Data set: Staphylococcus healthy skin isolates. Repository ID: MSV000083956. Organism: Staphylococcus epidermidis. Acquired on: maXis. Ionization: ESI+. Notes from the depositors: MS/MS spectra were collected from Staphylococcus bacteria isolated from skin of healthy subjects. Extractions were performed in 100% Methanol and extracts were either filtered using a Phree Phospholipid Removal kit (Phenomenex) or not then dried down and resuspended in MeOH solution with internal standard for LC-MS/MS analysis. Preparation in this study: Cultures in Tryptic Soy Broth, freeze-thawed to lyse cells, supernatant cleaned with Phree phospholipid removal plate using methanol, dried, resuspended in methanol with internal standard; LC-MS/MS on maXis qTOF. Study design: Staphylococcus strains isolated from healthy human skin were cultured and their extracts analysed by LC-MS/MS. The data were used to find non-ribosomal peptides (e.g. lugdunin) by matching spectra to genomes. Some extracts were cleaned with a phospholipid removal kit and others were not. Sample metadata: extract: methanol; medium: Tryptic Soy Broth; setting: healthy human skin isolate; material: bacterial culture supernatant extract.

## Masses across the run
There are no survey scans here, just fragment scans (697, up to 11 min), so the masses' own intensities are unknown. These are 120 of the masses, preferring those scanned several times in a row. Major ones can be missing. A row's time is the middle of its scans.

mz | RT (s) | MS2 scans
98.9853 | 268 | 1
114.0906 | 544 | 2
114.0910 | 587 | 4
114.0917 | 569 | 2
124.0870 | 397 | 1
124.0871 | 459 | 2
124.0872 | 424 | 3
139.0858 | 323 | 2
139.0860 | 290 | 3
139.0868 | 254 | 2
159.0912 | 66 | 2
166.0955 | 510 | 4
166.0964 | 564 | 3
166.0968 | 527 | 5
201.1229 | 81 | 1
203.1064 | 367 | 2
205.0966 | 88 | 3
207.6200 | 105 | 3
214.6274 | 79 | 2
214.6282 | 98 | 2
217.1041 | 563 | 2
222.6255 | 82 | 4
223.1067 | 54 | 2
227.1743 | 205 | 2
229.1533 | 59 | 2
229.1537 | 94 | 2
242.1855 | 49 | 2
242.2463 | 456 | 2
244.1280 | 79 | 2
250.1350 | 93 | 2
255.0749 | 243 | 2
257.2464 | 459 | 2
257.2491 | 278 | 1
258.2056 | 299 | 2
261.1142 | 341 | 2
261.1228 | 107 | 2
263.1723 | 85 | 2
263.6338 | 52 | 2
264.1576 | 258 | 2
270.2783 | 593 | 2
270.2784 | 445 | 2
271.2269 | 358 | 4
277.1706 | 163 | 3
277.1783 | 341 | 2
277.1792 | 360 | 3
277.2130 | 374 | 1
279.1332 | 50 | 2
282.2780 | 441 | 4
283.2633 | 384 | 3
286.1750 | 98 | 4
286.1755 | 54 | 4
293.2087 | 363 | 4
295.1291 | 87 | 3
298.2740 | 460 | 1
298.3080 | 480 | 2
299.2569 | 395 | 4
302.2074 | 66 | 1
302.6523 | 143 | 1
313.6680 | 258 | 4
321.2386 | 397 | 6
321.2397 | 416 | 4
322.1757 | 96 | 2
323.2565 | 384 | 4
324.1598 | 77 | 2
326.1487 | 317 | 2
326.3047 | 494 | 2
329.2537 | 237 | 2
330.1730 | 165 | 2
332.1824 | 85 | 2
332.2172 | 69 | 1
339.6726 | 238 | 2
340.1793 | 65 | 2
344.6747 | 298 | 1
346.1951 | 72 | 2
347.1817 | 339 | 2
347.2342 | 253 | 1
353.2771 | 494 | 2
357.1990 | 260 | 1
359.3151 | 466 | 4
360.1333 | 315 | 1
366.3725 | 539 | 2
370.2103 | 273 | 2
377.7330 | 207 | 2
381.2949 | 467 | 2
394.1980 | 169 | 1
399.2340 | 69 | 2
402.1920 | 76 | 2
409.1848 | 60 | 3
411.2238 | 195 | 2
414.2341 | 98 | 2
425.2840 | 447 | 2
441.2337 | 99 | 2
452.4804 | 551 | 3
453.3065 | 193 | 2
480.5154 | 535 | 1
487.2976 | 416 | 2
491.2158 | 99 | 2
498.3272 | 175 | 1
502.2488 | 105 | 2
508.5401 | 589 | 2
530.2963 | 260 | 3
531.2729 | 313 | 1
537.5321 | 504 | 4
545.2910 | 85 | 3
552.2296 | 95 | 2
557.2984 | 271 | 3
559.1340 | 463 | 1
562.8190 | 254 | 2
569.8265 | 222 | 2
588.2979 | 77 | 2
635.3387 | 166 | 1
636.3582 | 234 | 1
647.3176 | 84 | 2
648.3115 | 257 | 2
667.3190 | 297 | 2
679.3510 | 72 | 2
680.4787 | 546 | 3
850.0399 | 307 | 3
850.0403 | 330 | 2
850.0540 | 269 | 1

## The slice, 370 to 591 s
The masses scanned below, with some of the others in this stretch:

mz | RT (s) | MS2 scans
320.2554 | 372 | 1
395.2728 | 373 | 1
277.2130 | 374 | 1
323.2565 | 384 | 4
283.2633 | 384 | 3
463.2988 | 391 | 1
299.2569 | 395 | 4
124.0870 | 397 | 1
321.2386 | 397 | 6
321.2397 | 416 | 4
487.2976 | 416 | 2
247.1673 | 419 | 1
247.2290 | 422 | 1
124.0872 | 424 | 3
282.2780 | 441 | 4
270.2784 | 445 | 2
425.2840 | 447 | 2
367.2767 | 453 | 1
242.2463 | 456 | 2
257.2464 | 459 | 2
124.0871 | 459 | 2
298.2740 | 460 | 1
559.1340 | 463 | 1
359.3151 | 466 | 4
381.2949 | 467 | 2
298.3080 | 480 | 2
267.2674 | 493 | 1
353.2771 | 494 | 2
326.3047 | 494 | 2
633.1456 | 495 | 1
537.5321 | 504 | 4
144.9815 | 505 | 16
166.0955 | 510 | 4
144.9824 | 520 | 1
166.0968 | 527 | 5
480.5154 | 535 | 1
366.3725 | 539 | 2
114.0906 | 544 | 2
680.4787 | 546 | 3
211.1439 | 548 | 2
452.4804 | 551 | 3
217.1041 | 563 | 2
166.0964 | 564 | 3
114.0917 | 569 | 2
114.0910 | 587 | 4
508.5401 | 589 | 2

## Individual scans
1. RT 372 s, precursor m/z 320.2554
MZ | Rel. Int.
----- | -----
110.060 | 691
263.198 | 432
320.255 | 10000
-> Ion formula C18H35NNaO2+; adduct and structure open. Another ion of the same compound would help confirm this.

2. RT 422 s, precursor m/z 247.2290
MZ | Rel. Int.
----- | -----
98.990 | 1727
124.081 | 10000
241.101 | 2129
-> Tentative composition C14H31O3+. Another ion of the same compound would help confirm this. Much of the strong signal is not assigned to this ion.

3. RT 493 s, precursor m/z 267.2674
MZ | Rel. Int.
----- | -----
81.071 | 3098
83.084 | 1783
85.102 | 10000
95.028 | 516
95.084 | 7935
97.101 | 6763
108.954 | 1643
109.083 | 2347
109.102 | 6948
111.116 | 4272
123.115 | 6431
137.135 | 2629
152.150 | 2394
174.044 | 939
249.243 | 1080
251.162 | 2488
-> Fragment formulas: 109.102 C8H13+, 95.084 C7H11+, 85.102 C6H13+. Ion formula C18H35O+; adduct and structure open.
Candidates for C18H36O2 [M+H-H2O]+, with the chance of each:
  stearic acid, CCCCCCCCCCCCCCCCCC(=O)O: 10%
  not listed: 90%

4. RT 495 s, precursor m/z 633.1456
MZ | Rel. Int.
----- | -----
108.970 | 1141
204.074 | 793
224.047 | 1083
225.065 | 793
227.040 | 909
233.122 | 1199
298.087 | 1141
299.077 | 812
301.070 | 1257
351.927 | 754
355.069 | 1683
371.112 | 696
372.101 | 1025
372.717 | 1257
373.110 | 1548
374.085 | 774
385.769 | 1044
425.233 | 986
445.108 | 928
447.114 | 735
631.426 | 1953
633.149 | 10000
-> Tentative composition C27H30NaO16+. Another ion of the same compound would help confirm this.

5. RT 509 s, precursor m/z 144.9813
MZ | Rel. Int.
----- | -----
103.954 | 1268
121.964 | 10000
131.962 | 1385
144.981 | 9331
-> Reads as inorganic or metal-containing ion.

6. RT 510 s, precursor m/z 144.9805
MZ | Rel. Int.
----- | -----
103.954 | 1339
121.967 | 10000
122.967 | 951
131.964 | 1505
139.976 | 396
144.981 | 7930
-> Reads as inorganic or metal-containing ion.

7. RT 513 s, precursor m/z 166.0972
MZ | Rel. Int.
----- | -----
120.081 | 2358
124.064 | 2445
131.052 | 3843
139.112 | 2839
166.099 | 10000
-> Ion formula C8H12N3O+; adduct and structure open. This scan alone may not settle the call.

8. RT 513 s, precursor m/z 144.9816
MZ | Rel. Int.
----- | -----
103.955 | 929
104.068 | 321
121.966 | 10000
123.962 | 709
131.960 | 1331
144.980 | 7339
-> Reads as inorganic or metal-containing ion.

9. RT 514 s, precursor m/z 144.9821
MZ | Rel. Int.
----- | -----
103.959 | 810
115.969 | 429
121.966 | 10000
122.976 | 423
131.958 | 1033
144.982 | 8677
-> Ion formula C5H2N2NaS+; adduct and structure open. This scan alone may not settle the call. Much of the strong signal is not assigned to this ion.

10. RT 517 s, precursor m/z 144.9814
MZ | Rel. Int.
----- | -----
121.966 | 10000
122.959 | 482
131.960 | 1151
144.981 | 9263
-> Reads as inorganic or metal-containing ion.

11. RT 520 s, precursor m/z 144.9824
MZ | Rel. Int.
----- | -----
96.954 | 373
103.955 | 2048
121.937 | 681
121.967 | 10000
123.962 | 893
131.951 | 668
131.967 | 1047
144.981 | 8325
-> Reads as inorganic or metal-containing ion.

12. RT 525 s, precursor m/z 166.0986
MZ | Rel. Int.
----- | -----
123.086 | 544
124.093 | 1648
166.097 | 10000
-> Tentative composition C8H12N3O+. This scan alone may not settle the call.

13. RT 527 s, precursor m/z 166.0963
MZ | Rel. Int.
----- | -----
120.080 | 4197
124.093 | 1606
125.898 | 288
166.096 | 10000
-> Ion formula C8H12N3O+; adduct and structure open. This scan alone may not settle the call.

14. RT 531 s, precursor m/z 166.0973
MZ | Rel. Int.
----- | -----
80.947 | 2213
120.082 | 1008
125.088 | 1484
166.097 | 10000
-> Tentative composition C8H12N3O+. This scan alone may not settle the call.

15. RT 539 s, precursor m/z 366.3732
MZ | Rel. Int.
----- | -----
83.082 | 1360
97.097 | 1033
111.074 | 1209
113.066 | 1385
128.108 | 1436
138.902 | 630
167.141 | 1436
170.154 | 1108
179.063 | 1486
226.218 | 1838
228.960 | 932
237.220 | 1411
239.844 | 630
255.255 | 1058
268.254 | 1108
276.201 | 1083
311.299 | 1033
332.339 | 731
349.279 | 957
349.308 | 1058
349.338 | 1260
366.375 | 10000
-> Tentative composition C24H48NO+. This scan alone may not settle the call.

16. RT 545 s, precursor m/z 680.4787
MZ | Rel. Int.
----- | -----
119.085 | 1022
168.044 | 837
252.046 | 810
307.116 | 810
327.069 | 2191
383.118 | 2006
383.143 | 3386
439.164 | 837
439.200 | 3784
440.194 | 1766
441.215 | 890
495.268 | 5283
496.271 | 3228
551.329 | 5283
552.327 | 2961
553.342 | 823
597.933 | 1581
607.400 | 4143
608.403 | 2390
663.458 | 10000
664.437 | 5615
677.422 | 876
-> Fragment formulas: 663.458 C42H64O4P+, 551.329 C34H48O4P+, 495.268 C30H40O4P+. Tentative composition C42H67NO4P+.

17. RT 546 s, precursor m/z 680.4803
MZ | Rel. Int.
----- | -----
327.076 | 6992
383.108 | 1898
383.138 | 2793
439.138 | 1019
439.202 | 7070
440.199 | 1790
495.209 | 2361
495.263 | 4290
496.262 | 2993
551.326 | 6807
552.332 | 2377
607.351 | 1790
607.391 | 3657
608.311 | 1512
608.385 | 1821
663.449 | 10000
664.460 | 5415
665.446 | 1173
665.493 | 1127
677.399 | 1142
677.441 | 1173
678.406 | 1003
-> Tentative composition C42H67NO4P+. Class: Organic phosphoric acids and derivatives. This scan alone may not settle the call.

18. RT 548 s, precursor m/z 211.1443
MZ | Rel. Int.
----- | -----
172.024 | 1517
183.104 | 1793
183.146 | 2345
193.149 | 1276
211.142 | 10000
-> Tentative composition C11H19N2O2+.

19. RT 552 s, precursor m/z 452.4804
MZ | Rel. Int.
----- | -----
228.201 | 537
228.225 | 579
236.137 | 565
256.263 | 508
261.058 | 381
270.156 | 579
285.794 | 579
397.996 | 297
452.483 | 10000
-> Tentative composition C30H62NO+. This scan alone may not settle the call.

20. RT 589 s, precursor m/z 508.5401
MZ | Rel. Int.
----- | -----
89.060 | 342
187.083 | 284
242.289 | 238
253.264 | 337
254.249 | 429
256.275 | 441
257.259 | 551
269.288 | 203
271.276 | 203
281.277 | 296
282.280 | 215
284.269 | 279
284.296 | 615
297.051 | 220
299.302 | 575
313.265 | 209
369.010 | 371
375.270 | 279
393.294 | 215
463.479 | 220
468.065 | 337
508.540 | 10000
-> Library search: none. No confident formula. Losses from the precursor: C2H7N to 463.479. Fragments with one fitting formula: 89.060 C4H9O2+. Possible markers: 89.060 (polyethylene glycol unit).

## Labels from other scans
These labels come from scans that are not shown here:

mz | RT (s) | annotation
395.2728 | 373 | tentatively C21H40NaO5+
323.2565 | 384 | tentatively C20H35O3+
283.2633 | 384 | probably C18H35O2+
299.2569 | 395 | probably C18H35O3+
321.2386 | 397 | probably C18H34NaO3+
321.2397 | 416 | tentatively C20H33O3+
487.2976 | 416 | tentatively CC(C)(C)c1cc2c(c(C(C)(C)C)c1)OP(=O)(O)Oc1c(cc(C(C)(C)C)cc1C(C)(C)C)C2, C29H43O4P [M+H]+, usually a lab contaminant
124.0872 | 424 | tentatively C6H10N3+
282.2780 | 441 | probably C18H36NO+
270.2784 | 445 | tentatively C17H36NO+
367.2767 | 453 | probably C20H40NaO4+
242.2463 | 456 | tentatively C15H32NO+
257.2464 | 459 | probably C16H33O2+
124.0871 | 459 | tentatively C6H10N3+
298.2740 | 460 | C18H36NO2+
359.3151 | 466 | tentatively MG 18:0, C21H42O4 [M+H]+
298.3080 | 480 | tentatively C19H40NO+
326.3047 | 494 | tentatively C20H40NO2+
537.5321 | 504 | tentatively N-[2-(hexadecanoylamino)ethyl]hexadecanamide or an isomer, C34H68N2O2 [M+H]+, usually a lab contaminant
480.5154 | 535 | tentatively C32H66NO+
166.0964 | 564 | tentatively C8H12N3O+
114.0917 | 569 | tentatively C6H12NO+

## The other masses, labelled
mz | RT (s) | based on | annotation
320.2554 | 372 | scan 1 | probably C18H35NNaO2+
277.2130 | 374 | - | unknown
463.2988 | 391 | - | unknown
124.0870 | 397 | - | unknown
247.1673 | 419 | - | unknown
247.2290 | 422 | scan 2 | tentatively C14H31O3+ (the spectrum may be mixed)
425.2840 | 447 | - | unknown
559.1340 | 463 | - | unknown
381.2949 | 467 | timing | probably [M+Na]+ of the molecule that gives 359.3151 (tentatively MG 18:0)
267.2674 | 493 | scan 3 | C18H35O+
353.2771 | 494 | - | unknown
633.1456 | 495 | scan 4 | tentatively C27H30NaO16+
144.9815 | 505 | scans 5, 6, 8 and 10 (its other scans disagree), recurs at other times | probably an inorganic or metal-containing ion (perhaps background, or a peak's tail)
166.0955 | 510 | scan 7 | probably C8H12N3O+
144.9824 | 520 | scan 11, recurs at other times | probably an inorganic or metal-containing ion (perhaps background, or a peak's tail)
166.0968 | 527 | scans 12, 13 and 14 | tentatively C8H12N3O+
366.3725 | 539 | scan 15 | tentatively C24H48NO+
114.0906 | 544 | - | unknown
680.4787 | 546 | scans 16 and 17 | tentatively C42H67NO4P+
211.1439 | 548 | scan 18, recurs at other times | tentatively C11H19N2O2+ (perhaps background, or a peak's tail)
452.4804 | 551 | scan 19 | tentatively C30H62NO+
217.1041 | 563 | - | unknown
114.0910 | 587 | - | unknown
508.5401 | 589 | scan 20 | unknown

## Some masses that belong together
- At 466 s, 2 masses probably come from one molecule, tentatively MG 18:0 (C21H42O4): 359.3151 [M+H]+ and 381.2949 [M+Na]+.